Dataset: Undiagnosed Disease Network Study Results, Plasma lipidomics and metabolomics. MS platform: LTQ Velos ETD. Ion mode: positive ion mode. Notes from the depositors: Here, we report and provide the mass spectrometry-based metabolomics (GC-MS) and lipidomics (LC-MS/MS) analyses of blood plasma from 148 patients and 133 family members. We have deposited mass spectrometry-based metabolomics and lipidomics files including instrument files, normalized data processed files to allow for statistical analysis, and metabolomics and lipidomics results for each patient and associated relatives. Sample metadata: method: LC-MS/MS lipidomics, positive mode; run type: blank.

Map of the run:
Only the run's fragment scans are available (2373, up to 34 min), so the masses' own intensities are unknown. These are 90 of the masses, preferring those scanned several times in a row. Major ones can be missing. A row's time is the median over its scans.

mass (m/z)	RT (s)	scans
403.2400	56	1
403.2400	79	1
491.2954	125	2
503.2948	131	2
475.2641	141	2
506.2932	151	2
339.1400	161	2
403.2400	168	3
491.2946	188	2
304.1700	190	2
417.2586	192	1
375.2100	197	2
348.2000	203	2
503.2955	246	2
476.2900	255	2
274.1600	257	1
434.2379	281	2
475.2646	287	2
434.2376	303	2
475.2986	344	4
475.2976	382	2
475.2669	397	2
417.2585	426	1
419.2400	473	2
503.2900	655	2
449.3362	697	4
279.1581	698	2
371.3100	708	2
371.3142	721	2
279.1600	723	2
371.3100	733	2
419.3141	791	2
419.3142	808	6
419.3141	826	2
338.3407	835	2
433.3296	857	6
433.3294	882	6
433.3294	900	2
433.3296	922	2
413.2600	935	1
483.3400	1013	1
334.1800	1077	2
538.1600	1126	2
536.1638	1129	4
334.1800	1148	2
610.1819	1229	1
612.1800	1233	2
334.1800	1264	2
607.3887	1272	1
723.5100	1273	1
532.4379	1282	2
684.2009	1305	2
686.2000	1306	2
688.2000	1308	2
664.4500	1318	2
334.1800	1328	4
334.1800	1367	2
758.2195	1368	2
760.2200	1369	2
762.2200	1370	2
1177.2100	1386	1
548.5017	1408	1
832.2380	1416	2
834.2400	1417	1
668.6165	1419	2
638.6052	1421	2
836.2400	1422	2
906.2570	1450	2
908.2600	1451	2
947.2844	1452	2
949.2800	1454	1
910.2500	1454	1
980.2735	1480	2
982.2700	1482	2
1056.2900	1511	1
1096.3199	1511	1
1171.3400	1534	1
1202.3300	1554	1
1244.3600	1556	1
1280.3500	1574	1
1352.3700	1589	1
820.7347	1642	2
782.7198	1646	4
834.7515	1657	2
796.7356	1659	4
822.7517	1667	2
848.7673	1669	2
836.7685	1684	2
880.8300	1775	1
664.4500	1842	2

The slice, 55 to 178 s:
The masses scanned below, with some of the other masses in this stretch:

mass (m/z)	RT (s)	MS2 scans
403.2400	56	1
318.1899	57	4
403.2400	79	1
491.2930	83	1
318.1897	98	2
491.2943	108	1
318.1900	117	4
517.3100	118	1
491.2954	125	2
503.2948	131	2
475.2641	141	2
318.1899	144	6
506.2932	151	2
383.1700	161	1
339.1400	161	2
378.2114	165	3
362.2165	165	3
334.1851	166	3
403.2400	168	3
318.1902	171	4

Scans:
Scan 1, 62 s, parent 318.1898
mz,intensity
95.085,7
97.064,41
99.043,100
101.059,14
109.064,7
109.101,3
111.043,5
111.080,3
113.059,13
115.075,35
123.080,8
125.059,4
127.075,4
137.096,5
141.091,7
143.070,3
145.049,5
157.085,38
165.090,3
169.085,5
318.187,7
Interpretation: Ion C15H28NO6+, likely [M+NH4]+ of C15H24O6; structure open.
Peak formulas, by exact mass: m/z 169.085 C9H13O3+ loss of C6H15NO3; m/z 157.085 C8H13O3+ loss of C7H15NO3; m/z 145.049 C6H9O4+ loss of C9H19NO2; m/z 141.091 C8H13O2+ loss of C7H15NO4; m/z 137.096 C9H13O+ loss of C6H15NO5; m/z 127.075 C7H11O2+ loss of C8H17NO4; m/z 123.080 C8H11O+ loss of C7H17NO5; m/z 115.075 C6H11O2+; m/z 113.059 C6H9O2+; m/z 111.043 C6H7O2+; m/z 109.064 C7H9O+; m/z 101.059 C5H9O2+; m/z 99.043 C5H7O2+; m/z 97.064 C6H9O+; m/z 95.085 C7H11+

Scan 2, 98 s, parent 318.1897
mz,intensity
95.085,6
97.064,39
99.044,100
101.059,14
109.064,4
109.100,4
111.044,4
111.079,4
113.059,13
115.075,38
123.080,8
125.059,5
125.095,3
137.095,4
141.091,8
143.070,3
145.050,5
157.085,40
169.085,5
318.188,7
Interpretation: Ion C15H28NO6+, likely [M+NH4]+ of C15H24O6; structure open.
Peak formulas, by exact mass: m/z 318.188 precursor; m/z 169.085 C9H13O3+ loss of C6H15NO3; m/z 157.085 C8H13O3+ loss of C7H15NO3; m/z 145.050 C6H9O4+ loss of C9H19NO2; m/z 141.091 C8H13O2+ loss of C7H15NO4; m/z 137.095 C9H13O+ loss of C6H15NO5; m/z 125.059 C7H9O2+ loss of C8H19NO4; m/z 123.080 C8H11O+ loss of C7H17NO5; m/z 115.075 C6H11O2+; m/z 113.059 C6H9O2+; m/z 111.044 C6H7O2+; m/z 101.059 C5H9O2+; m/z 99.044 C5H7O2+; m/z 97.064 C6H9O+; m/z 95.085 C7H11+

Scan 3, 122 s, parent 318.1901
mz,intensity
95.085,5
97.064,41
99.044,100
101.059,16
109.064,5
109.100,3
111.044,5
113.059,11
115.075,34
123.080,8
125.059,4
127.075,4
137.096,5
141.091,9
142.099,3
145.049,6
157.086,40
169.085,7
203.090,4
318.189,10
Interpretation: Ion C15H28NO6+, likely [M+NH4]+ of C15H24O6; structure open.
Peak formulas, by exact mass: m/z 318.189 precursor; m/z 169.085 C9H13O3+ loss of C6H15NO3; m/z 157.086 C8H13O3+ loss of C7H15NO3; m/z 145.049 C6H9O4+ loss of C9H19NO2; m/z 141.091 C8H13O2+ loss of C7H15NO4; m/z 137.096 C9H13O+ loss of C6H15NO5; m/z 125.059 C7H9O2+ loss of C8H19NO4; m/z 123.080 C8H11O+ loss of C7H17NO5; m/z 115.075 C6H11O2+; m/z 113.059 C6H9O2+; m/z 111.044 C6H7O2+; m/z 109.064 C7H9O+; m/z 101.059 C5H9O2+; m/z 99.044 C5H7O2+; m/z 97.064 C6H9O+; m/z 95.085 C7H11+

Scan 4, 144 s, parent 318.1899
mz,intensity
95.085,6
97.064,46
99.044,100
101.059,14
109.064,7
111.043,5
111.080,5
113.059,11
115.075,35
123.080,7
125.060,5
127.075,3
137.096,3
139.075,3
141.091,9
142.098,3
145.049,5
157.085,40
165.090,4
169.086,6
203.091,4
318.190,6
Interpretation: Ion C15H28NO6+, likely [M+NH4]+ of C15H24O6; structure open.
Peak formulas, by exact mass: m/z 318.190 precursor; m/z 169.086 C9H13O3+ loss of C6H15NO3; m/z 165.090 C10H13O2+; m/z 157.085 C8H13O3+ loss of C7H15NO3; m/z 145.049 C6H9O4+ loss of C9H19NO2; m/z 141.091 C8H13O2+ loss of C7H15NO4; m/z 125.060 C7H9O2+ loss of C8H19NO4; m/z 123.080 C8H11O+ loss of C7H17NO5; m/z 115.075 C6H11O2+; m/z 113.059 C6H9O2+; m/z 111.080 C7H11O+; m/z 111.043 C6H7O2+; m/z 109.064 C7H9O+; m/z 101.059 C5H9O2+; m/z 99.044 C5H7O2+; m/z 97.064 C6H9O+; m/z 95.085 C7H11+

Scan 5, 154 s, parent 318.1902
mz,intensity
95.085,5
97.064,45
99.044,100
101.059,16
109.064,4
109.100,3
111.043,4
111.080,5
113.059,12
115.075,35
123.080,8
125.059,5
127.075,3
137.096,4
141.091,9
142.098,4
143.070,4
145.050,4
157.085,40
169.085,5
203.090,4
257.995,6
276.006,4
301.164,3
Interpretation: Composition C15H28NO6+; not identified further.
Peak formulas, by exact mass: m/z 169.085 C9H13O3+ loss of C6H15NO3; m/z 157.085 C8H13O3+ loss of C7H15NO3; m/z 141.091 C8H13O2+ loss of C7H15NO4; m/z 125.059 C7H9O2+ loss of C8H19NO4; m/z 123.080 C8H11O+ loss of C7H17NO5; m/z 115.075 C6H11O2+; m/z 113.059 C6H9O2+; m/z 111.080 C7H11O+; m/z 111.043 C6H7O2+; m/z 109.064 C7H9O+; m/z 101.059 C5H9O2+; m/z 99.044 C5H7O2+; m/z 97.064 C6H9O+; m/z 95.085 C7H11+

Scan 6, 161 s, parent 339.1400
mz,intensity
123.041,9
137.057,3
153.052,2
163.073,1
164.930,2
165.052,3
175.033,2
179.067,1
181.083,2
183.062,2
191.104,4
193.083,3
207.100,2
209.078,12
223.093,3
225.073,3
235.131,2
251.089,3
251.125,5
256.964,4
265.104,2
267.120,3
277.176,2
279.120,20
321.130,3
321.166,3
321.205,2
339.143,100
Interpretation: Tentative composition C15H24NaO7+. The call may need more than this one scan.
Peak formulas, by exact mass: m/z 339.143 precursor; m/z 321.130 C15H22NaO6+ loss of H2O; m/z 279.120 C13H20NaO5+ loss of C2H4O2; m/z 267.120 C12H20NaO5+ loss of C3H4O2; m/z 265.104 C12H18NaO5+ loss of C3H6O2; m/z 251.125 C12H20NaO4+ loss of C3H4O3; m/z 251.089 C11H16NaO5+ loss of C4H8O2; m/z 235.131 C12H20NaO3+ loss of C3H4O4; m/z 225.073 C9H14NaO5+ loss of C6H10O2; m/z 223.093 C10H16NaO4+ loss of C5H8O3; m/z 209.078 C9H14NaO4+ loss of C6H10O3; m/z 207.100 C10H16NaO3+ loss of C5H8O4; m/z 193.083 C9H14NaO3+ loss of C6H10O4; m/z 191.104 C10H16NaO2+ loss of C5H8O5; m/z 183.062 C7H12NaO4+ loss of C8H12O3; m/z 181.083 C8H14NaO3+ loss of C7H10O4; m/z 179.067 C8H12NaO3+ loss of C7H12O4; m/z 165.052 C7H10NaO3+ loss of C8H14O4; m/z 163.073 C8H12NaO2+ loss of C7H12O5; m/z 153.052 C6H10NaO3+ loss of C9H14O4; m/z 137.057 C6H10NaO2+; m/z 123.041 C5H8NaO2+

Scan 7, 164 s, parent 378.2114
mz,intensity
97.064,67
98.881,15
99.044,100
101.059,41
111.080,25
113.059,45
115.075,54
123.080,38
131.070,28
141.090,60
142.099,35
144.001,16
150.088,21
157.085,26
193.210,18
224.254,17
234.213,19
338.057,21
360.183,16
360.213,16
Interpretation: Tentative composition C17H32NO8+. Another ion of the same compound would help confirm this.
Peak formulas, by exact mass: m/z 157.085 C8H13O3+; m/z 141.090 C8H13O2+; m/z 131.070 C6H11O3+; m/z 123.080 C8H11O+; m/z 115.075 C6H11O2+; m/z 113.059 C6H9O2+; m/z 111.080 C7H11O+; m/z 101.059 C5H9O2+; m/z 99.044 C5H7O2+; m/z 97.064 C6H9O+

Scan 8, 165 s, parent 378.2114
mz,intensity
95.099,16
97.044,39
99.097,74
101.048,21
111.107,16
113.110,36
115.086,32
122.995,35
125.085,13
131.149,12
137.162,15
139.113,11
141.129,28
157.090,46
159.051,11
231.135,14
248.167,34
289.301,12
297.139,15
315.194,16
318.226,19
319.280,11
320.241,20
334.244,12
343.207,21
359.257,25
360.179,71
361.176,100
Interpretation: Fragments with one fitting formula: 139.113 C9H15O+, 115.086 C5H11N2O+. No formula scored well. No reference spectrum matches.

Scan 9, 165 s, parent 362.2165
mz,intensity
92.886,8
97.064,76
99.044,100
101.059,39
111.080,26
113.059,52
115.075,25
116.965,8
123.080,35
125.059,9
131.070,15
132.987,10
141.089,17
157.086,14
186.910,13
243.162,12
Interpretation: Ion C17H32NO7+, likely [M+NH4]+ of C17H28O7; structure open.
Peak formulas, by exact mass: m/z 243.162 C16H21NO+•; m/z 157.086 C8H13O3+; m/z 131.070 C6H11O3+; m/z 125.059 C7H9O2+; m/z 123.080 C8H11O+; m/z 115.075 C6H11O2+; m/z 113.059 C6H9O2+; m/z 111.080 C7H11O+; m/z 101.059 C5H9O2+; m/z 99.044 C5H7O2+; m/z 97.064 C6H9O+

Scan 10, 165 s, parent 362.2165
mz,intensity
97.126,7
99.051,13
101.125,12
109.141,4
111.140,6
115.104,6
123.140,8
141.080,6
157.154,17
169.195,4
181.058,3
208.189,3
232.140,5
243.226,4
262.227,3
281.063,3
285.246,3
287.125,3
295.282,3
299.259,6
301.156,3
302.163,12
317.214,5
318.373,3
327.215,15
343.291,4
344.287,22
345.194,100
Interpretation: Composition C17H32NO7+; not identified further. A better scan would help confirm this.

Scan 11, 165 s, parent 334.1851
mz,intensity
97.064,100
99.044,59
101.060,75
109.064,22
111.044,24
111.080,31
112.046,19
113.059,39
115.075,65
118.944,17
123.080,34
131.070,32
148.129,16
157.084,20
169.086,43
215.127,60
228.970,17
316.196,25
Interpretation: Ion C15H28NO7+, likely [M+NH4]+ of C15H24O7; structure open. A better scan would help confirm this.
Peak formulas, by exact mass: m/z 215.127 C11H19O4+ loss of C4H9NO3; m/z 169.086 C9H13O3+ loss of C6H15NO4; m/z 131.070 C6H11O3+; m/z 123.080 C8H11O+; m/z 115.075 C6H11O2+; m/z 113.059 C6H9O2+; m/z 111.080 C7H11O+; m/z 111.044 C6H7O2+; m/z 109.064 C7H9O+; m/z 101.060 C5H9O2+; m/z 99.044 C5H7O2+; m/z 97.064 C6H9O+

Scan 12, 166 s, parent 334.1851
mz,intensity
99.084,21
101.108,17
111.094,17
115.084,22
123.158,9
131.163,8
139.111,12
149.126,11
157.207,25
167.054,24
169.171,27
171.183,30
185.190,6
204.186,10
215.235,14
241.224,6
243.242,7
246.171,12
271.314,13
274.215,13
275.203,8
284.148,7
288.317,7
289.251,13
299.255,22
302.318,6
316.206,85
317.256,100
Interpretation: Tentative composition C15H28NO7+. A better scan would help confirm this. Some main peaks are unassigned, so the spectrum may be mixed.

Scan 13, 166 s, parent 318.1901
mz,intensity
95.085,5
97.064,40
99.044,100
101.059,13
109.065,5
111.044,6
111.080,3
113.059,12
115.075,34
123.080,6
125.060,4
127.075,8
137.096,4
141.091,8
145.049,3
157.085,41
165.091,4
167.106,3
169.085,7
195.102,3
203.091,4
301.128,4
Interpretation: Ion C15H28NO6+, likely [M+NH4]+ of C15H24O6; structure open.
Peak formulas, by exact mass: m/z 169.085 C9H13O3+ loss of C6H15NO3; m/z 165.091 C10H13O2+; m/z 157.085 C8H13O3+ loss of C7H15NO3; m/z 141.091 C8H13O2+ loss of C7H15NO4; m/z 127.075 C7H11O2+ loss of C8H17NO4; m/z 125.060 C7H9O2+ loss of C8H19NO4; m/z 123.080 C8H11O+ loss of C7H17NO5; m/z 115.075 C6H11O2+; m/z 113.059 C6H9O2+; m/z 111.044 C6H7O2+; m/z 109.065 C7H9O+; m/z 101.059 C5H9O2+; m/z 99.044 C5H7O2+; m/z 97.064 C6H9O+; m/z 95.085 C7H11+

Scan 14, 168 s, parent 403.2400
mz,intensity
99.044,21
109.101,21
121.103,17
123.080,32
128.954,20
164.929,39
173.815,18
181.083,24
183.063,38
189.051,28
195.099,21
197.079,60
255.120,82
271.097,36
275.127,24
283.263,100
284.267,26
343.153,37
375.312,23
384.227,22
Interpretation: Tentative composition C19H35N2O7+. Another ion of the same compound would help confirm this.
Peak formulas, by exact mass: m/z 384.227 C19H32N2O6+•; m/z 283.263 C18H35O2+ loss of CN2O5; m/z 275.127 C16H19O4+; m/z 255.120 C8H19N2O7+ loss of C11H16; m/z 189.051 C6H9N2O5+; m/z 181.083 C5H13N2O5+; m/z 123.080 C8H11O+; m/z 109.101 C8H13+; m/z 99.044 C5H7O2+

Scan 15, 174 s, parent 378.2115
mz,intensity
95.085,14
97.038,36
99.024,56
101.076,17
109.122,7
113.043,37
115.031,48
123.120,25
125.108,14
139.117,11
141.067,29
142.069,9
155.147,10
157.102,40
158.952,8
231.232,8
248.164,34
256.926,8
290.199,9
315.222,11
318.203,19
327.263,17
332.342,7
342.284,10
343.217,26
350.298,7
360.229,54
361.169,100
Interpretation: Fragments with one fitting formula: 157.102 C12H13+, 125.108 C7H13N2+, 95.085 C7H11+. No formula scored well. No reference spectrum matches.

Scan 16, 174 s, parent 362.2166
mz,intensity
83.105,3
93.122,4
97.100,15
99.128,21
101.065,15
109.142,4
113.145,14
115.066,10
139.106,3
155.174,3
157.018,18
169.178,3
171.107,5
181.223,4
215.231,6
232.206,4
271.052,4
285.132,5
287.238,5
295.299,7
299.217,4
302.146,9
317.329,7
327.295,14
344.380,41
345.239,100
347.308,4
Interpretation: Composition C17H32NO7+; not identified further. A better scan would help confirm this. Some main peaks are unassigned, so the spectrum may be mixed.

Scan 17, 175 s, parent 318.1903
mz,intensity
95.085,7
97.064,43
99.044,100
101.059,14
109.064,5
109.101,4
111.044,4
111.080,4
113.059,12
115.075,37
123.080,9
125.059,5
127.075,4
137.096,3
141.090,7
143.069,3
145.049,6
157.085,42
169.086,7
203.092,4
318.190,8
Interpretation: Composition C15H28NO6+; not identified further.
Peak formulas, by exact mass: m/z 318.190 precursor; m/z 169.086 C9H13O3+ loss of C6H15NO3; m/z 157.085 C8H13O3+ loss of C7H15NO3; m/z 145.049 C6H9O4+ loss of C9H19NO2; m/z 141.090 C8H13O2+ loss of C7H15NO4; m/z 127.075 C7H11O2+ loss of C8H17NO4; m/z 125.059 C7H9O2+ loss of C8H19NO4; m/z 123.080 C8H11O+ loss of C7H17NO5; m/z 115.075 C6H11O2+; m/z 113.059 C6H9O2+; m/z 111.080 C7H11O+; m/z 111.044 C6H7O2+; m/z 109.064 C7H9O+; m/z 101.059 C5H9O2+; m/z 99.044 C5H7O2+; m/z 97.064 C6H9O+; m/z 95.085 C7H11+

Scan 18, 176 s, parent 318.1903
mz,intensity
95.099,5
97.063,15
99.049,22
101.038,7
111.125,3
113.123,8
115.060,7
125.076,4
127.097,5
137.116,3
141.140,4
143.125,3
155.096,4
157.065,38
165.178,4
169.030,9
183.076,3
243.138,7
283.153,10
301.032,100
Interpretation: Composition C15H28NO6+; not identified further. A better scan would help confirm this. Some main peaks are unassigned, so the spectrum may be mixed.

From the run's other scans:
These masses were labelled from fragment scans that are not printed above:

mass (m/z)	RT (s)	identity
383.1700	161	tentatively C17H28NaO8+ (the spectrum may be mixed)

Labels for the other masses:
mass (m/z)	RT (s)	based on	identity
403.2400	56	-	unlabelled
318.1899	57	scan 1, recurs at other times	probably C15H24O6 [M+NH4]+ (perhaps background, or a peak's tail)
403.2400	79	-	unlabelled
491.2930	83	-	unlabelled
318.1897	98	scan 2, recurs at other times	probably C15H24O6 [M+NH4]+ (perhaps background, or a peak's tail)
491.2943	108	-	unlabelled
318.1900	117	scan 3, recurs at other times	probably C15H24O6 [M+NH4]+ (perhaps background, or a peak's tail)
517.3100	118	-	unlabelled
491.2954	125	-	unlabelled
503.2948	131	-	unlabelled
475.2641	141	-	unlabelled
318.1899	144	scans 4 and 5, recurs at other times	probably C15H24O6 [M+NH4]+ (perhaps background, or a peak's tail)
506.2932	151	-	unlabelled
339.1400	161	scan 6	tentatively C15H24NaO7+
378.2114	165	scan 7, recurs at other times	tentatively C17H32NO8+ (perhaps background, or a peak's tail)
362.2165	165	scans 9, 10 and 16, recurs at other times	probably C17H28O7 [M+NH4]+ (perhaps background, or a peak's tail)
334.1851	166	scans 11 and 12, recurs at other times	probably C15H24O7 [M+NH4]+ (perhaps background, or a peak's tail)
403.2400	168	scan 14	tentatively C19H35N2O7+
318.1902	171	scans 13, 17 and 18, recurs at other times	probably C15H24O6 [M+NH4]+ (perhaps background, or a peak's tail)